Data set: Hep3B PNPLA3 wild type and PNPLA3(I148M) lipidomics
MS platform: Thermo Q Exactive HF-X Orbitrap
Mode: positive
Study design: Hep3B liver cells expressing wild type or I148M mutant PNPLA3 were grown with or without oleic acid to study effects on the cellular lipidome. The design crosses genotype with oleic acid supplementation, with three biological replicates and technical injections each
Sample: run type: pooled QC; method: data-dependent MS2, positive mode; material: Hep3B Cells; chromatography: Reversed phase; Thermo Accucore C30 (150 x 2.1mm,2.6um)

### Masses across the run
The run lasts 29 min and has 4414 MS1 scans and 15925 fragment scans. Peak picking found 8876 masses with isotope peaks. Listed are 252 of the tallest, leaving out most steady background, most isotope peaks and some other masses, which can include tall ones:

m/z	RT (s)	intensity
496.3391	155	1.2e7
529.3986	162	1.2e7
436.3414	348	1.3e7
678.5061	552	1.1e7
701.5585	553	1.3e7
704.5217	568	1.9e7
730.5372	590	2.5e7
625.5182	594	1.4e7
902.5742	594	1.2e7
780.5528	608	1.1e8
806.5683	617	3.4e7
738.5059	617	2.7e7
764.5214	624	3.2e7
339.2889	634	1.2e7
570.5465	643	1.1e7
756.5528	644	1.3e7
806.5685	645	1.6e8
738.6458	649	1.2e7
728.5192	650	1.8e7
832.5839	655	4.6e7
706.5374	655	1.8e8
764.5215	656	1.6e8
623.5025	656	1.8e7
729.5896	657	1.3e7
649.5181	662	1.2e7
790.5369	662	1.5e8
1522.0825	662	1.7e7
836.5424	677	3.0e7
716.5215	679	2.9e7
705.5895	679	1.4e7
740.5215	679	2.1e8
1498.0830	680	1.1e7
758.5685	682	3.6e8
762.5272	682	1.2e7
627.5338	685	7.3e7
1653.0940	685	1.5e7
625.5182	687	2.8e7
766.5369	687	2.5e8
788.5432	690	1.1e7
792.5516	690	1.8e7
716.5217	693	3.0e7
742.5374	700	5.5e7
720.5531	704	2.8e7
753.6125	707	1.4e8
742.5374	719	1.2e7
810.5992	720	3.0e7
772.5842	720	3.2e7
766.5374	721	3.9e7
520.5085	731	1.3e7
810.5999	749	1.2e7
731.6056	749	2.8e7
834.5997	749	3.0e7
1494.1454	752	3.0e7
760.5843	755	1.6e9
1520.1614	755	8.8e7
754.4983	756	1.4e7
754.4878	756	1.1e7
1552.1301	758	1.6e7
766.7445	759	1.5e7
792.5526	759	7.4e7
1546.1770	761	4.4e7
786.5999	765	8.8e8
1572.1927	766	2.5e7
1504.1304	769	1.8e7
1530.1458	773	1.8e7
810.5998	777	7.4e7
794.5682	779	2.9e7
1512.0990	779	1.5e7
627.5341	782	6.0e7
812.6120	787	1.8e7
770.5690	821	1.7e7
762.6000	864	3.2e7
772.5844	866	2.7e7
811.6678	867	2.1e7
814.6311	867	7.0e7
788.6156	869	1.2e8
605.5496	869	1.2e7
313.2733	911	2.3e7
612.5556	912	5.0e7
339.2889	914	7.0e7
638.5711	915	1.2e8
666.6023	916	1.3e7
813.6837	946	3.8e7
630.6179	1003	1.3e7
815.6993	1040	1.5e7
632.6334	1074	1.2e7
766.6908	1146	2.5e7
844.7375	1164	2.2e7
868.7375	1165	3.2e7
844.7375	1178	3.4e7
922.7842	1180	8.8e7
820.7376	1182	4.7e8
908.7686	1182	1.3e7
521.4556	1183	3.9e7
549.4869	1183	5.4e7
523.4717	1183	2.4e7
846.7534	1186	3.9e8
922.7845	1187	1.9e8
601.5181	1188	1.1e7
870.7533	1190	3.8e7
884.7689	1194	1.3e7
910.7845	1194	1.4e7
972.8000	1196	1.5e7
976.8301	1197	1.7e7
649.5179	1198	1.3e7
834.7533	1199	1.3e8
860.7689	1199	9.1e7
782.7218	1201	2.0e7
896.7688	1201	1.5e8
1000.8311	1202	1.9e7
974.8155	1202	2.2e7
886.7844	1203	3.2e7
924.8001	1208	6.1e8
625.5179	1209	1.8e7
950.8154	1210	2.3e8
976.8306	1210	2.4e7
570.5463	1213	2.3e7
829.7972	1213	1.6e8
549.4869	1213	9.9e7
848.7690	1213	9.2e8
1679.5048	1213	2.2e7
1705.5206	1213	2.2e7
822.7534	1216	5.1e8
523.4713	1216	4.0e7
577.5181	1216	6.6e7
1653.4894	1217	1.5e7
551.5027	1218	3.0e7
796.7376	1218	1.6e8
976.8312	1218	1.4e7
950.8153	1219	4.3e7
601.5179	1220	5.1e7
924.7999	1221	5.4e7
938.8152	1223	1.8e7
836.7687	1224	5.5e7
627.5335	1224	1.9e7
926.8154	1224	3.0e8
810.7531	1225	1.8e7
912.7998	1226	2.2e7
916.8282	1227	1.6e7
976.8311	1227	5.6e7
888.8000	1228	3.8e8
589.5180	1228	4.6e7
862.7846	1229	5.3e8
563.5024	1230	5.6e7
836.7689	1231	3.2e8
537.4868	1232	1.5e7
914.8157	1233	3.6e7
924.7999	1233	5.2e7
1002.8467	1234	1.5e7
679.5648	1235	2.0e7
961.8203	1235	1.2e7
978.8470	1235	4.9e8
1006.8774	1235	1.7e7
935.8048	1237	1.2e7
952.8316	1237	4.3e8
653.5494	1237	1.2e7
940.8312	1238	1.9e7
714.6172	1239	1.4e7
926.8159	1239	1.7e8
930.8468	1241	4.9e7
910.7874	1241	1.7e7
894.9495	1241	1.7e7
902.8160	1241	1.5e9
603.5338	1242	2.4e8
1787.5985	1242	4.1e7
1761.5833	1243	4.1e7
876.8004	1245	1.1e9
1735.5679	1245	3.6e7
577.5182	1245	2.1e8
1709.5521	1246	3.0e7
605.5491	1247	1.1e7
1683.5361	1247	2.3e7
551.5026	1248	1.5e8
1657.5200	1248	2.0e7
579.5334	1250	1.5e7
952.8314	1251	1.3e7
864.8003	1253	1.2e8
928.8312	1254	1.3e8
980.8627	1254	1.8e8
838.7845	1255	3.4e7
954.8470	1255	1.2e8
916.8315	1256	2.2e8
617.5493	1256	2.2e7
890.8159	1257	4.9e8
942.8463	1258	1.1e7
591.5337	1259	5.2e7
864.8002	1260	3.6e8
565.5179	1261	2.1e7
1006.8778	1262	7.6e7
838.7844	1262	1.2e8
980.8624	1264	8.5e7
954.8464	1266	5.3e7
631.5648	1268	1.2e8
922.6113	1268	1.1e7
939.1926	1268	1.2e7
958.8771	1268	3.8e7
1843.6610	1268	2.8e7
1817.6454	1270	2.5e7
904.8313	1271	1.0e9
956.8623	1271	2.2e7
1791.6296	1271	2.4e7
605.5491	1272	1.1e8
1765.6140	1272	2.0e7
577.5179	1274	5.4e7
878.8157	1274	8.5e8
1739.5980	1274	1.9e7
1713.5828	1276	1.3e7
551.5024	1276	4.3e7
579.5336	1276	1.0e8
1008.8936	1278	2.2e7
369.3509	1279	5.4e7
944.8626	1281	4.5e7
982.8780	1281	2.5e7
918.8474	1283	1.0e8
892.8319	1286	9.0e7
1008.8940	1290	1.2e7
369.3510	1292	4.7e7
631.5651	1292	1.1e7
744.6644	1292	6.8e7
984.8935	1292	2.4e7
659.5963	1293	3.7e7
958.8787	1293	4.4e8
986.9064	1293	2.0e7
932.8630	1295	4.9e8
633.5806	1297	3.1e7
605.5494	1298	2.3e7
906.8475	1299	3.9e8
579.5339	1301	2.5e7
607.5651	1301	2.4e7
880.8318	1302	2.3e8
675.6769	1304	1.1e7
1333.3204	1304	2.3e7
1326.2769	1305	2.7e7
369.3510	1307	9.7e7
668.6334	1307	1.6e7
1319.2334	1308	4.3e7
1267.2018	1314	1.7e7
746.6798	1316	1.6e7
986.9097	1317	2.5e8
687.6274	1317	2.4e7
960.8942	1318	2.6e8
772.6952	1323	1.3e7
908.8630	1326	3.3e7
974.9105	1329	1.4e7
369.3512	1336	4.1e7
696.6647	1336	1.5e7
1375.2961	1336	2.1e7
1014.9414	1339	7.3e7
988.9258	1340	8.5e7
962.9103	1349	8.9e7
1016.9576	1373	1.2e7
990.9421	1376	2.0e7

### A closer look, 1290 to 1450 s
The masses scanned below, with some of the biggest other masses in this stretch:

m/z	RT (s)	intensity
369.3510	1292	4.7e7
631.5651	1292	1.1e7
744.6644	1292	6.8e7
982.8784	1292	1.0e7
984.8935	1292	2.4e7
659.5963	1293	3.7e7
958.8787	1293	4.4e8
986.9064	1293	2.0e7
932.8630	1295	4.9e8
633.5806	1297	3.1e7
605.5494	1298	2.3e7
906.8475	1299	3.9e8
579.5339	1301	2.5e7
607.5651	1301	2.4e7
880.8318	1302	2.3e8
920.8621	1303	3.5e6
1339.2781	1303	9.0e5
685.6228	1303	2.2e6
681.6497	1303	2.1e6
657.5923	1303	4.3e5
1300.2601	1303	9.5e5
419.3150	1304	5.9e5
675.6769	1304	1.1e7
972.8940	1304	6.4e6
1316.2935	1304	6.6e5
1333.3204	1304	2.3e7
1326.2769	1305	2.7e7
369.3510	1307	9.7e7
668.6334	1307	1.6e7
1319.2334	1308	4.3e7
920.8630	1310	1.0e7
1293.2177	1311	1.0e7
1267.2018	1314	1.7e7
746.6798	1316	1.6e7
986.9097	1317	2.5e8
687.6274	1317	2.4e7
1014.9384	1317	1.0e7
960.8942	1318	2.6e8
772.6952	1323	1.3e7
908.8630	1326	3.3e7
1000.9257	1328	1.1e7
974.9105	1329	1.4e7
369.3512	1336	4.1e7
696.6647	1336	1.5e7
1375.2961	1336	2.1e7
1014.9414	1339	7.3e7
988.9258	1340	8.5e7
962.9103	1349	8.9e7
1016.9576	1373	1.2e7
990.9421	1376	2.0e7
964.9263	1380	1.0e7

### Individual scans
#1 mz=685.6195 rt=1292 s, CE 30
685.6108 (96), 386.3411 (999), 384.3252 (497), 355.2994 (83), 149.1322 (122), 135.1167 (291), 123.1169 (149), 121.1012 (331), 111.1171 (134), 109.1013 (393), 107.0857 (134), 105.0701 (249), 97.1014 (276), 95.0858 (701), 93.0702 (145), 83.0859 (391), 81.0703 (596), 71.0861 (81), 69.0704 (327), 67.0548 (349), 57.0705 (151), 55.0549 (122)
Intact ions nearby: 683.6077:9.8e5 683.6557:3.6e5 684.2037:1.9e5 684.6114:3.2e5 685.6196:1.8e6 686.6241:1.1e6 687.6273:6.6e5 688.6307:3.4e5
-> Formula: undetermined. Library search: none.

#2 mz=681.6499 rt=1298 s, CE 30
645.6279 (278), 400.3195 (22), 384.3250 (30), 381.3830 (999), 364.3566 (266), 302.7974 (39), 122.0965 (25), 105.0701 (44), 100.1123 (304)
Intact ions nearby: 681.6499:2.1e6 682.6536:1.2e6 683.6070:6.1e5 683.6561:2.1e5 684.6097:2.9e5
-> Composition C42H85N2O4+; not identified further.

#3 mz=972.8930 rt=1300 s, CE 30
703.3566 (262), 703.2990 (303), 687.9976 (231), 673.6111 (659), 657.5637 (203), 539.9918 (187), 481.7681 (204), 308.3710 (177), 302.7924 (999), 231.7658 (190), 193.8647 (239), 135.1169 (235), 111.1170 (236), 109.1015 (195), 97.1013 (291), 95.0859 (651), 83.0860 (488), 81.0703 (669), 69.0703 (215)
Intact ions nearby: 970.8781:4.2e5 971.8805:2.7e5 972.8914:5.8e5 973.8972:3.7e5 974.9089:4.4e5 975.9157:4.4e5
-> Composition C62H118NO6+; not identified further.

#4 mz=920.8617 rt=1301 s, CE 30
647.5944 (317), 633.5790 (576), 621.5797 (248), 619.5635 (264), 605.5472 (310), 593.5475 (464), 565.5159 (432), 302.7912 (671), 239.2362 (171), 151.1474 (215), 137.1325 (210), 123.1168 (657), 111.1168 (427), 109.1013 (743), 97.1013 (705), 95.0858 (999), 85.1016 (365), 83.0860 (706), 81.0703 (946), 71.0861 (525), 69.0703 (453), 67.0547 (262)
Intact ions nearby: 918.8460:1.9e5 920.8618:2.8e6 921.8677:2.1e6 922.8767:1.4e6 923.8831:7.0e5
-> Composition C58H114NO6+; not identified further.
Peak assignments:
  137.1325 C10H17+
  123.1168 C9H15+
  111.1168 C8H15+
  109.1013 C8H13+
  97.1013 C7H13+
  95.0858 C7H11+
  85.1016 C6H13+
  83.0860 C6H11+
  81.0703 C6H9+
  71.0861 C5H11+
  69.0703 C5H9+
  67.0547 C5H7+

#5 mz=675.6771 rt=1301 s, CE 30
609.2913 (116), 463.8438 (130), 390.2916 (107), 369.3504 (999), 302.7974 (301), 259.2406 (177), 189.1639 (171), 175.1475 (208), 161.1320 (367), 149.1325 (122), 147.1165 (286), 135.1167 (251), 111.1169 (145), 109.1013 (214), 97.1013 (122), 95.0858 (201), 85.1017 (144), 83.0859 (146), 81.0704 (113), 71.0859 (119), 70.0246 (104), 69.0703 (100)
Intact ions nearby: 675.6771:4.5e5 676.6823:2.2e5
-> Formula: undetermined. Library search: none.

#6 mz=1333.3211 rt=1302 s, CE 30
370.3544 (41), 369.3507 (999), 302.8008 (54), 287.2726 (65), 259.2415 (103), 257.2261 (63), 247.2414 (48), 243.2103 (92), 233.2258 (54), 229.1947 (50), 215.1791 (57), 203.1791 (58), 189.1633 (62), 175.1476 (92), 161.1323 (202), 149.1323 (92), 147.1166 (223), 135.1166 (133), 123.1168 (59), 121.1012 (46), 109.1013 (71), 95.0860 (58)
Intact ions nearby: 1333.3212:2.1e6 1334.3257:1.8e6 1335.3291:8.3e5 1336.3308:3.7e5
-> Formula: undetermined. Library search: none.

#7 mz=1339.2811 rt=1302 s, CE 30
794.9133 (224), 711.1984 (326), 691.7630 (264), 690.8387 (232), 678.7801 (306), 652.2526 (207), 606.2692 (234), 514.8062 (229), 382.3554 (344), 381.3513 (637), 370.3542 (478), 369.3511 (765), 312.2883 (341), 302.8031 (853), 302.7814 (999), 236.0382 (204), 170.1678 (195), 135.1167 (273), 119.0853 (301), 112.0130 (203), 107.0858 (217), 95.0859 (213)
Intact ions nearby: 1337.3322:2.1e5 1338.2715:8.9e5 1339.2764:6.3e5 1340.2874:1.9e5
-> Formula: undetermined. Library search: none.

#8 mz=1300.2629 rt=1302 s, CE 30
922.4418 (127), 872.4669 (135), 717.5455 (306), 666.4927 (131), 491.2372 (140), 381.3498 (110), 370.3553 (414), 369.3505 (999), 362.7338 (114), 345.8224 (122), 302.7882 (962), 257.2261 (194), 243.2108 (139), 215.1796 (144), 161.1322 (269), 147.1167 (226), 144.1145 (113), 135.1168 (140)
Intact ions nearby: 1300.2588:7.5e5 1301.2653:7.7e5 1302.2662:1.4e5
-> Formula: undetermined. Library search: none.

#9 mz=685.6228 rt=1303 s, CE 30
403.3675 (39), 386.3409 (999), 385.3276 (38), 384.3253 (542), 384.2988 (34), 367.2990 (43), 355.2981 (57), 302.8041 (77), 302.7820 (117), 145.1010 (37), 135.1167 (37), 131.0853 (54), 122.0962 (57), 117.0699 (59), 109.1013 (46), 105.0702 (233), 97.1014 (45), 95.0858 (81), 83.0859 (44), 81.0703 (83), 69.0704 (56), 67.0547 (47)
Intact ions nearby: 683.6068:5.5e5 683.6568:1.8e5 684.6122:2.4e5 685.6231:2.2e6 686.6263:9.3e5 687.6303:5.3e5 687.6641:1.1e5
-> Best ion formula, uncertain: C44H81N2O3+.

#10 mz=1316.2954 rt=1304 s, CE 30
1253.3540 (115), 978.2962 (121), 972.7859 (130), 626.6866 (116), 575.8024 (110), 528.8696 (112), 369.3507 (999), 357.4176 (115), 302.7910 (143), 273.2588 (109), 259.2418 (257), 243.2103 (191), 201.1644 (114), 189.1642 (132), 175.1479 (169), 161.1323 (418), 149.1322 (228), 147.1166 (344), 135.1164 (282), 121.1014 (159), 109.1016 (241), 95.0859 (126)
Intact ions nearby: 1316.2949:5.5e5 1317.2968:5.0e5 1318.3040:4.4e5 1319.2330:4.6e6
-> Formula: undetermined. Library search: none.

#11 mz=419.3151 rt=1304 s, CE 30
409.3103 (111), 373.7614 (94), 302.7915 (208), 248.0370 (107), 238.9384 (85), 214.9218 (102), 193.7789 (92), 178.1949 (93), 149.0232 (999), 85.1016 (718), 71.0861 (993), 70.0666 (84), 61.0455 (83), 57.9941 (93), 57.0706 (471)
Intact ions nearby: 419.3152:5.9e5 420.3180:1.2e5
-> C26H43O4+; most likely C26H42O4 as [M+H]+. No structure assigned.
Peak assignments:
  149.0232 C8H5O3+
  85.1016 C6H13+
  71.0861 C5H11+
  57.0706 C4H9+

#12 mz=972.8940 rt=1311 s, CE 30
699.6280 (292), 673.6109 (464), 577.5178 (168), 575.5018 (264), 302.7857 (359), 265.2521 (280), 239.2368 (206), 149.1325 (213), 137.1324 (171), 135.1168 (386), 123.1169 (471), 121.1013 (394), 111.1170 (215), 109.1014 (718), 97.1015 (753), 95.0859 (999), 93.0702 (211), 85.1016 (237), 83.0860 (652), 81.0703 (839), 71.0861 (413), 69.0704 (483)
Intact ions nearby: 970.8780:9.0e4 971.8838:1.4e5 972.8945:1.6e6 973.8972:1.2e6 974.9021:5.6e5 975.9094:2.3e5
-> triacylglycerol; TG 59:3; C62H114O6; [M+NH4]+.
Peak assignments:
  239.2368 C16H31O+
  149.1325 C11H17+
  137.1324 C10H17+
  135.1168 C10H15+
  123.1169 C9H15+
  121.1013 C9H13+
  111.1170 C8H15+
  109.1014 C8H13+
  97.1015 C7H13+
  95.0859 C7H11+
  93.0702 C7H9+
  85.1016 C6H13+
  83.0860 C6H11+
  81.0703 C6H9+
  71.0861 C5H11+
  69.0704 C5H9+

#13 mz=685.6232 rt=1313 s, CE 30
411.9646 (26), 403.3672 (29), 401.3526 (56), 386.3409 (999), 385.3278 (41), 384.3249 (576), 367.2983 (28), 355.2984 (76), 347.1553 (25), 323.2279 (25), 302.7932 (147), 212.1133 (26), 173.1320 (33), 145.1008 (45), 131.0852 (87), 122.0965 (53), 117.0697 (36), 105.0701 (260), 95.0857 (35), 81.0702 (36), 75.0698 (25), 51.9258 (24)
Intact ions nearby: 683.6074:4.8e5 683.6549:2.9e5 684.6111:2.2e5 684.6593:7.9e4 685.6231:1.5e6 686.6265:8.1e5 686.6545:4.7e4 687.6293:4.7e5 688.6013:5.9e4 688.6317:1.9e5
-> Best ion formula, uncertain: C44H81N2O3+.

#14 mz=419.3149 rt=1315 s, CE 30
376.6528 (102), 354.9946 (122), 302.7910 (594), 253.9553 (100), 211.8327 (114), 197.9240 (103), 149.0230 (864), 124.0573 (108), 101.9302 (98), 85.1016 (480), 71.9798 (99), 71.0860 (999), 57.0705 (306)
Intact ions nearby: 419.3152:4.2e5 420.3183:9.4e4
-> C26H43O4+; most likely C26H42O4 as [M+H]+. No structure assigned. The call may need more than this one scan.
Peak assignments:
  149.0230 C8H5O3+
  85.1016 C6H13+
  71.0860 C5H11+
  57.0705 C4H9+

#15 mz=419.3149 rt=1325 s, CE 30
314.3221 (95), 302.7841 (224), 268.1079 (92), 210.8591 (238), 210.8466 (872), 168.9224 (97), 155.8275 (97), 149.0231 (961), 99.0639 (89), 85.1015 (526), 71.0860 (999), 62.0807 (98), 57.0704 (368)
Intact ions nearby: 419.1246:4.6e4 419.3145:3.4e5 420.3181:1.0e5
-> C26H43O4+; most likely C26H42O4 as [M+H]+. No structure assigned. The call may need more than this one scan.
Peak assignments:
  149.0231 C8H5O3+
  85.1015 C6H13+
  71.0860 C5H11+
  57.0704 C4H9+

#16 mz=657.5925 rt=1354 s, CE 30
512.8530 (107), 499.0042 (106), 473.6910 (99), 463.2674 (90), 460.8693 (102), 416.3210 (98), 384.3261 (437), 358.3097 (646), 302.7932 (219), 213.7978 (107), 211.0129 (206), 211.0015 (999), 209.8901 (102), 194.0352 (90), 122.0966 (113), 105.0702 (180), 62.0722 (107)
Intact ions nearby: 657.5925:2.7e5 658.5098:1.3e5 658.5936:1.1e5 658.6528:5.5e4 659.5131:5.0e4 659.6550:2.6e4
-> Formula: undetermined. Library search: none.

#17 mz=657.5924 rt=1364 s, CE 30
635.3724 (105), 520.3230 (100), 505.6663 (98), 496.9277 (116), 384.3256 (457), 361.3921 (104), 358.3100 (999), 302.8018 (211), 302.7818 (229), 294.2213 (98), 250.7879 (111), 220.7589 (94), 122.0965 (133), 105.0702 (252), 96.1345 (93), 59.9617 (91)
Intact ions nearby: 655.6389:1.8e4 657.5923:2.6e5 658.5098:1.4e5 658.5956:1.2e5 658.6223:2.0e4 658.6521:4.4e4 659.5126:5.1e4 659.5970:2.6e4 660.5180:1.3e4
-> Formula: undetermined. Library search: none.

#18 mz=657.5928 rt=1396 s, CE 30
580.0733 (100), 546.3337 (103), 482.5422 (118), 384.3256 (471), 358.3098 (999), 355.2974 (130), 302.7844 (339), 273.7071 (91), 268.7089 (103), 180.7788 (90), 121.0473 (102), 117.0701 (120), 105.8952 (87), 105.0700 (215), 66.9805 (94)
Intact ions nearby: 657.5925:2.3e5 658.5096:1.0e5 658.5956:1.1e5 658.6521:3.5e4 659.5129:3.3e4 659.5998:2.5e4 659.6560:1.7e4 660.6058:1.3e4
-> Formula: undetermined. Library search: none.

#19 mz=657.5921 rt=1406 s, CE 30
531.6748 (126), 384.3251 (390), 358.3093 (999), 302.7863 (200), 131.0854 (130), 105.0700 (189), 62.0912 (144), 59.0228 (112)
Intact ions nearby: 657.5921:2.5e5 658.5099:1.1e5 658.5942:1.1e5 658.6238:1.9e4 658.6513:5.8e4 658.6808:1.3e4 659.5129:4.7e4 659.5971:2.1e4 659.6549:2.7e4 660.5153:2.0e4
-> Formula: undetermined. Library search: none.

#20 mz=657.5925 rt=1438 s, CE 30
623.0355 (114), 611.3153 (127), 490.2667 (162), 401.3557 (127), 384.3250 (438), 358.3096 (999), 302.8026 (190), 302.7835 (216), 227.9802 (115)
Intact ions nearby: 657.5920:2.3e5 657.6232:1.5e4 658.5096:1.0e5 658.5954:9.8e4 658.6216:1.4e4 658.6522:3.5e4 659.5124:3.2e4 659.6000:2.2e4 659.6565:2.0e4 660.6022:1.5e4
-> Candidate ion formulas, none certain: C40H82O4P+, score 0.08. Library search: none.

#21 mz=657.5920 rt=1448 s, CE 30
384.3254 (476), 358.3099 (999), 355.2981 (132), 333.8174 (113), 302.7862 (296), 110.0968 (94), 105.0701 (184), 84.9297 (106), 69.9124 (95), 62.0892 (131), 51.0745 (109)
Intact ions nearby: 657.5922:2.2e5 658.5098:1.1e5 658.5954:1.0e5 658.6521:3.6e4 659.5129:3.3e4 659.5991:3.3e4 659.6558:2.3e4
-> Formula: undetermined. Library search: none.

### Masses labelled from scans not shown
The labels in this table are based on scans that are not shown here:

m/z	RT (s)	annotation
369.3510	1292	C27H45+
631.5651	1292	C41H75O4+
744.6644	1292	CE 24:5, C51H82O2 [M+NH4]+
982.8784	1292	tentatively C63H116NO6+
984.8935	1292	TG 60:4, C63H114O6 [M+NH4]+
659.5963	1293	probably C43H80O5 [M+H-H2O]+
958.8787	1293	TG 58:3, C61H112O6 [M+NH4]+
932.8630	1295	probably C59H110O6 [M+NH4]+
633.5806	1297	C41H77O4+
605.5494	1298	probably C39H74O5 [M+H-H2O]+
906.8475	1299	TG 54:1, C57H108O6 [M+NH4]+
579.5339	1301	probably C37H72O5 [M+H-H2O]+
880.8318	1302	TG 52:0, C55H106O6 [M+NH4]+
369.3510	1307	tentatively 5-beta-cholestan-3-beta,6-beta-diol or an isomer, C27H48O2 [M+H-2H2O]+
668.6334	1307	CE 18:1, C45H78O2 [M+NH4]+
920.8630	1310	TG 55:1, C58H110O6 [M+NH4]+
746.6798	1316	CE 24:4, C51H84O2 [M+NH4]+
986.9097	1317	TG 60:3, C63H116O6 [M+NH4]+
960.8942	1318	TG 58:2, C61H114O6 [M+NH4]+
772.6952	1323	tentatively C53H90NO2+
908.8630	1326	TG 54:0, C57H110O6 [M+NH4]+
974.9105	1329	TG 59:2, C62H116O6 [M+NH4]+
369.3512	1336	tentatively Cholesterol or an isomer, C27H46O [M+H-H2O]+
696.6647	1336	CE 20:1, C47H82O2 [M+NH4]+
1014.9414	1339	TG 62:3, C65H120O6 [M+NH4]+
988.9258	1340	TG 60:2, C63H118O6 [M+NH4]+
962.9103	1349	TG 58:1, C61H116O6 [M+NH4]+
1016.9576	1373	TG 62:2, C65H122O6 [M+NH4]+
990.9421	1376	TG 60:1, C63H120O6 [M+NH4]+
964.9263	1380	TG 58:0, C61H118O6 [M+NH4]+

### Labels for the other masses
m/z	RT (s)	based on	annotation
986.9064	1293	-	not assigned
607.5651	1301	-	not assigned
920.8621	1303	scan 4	C58H114NO6+
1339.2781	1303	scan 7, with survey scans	probably an isotope peak of 1338.2704
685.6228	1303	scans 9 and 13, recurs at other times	tentatively C44H81N2O3+ (perhaps background, or a peak's tail)
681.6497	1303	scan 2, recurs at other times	probably C42H85N2O4+ (perhaps background, or a peak's tail)
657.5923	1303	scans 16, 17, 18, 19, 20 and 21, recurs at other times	not assigned (perhaps background, or a peak's tail)
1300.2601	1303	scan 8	not assigned
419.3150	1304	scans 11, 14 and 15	probably C26H42O4 [M+H]+
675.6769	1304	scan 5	not assigned
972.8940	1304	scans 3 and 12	TG 59:3, C62H114O6 [M+NH4]+
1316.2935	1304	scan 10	not assigned
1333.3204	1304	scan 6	not assigned
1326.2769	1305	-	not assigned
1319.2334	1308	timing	probably [2M+NH4]+ of the molecule that gives 668.6334 (CE 18:1)
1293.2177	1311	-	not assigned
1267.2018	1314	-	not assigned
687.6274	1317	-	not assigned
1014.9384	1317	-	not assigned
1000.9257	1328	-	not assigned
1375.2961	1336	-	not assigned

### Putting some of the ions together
- At 1307 s, 2 masses probably come from one molecule, CE 18:1 (C45H78O2): 668.6334 [M+NH4]+ and 1319.2334 [2M+NH4]+.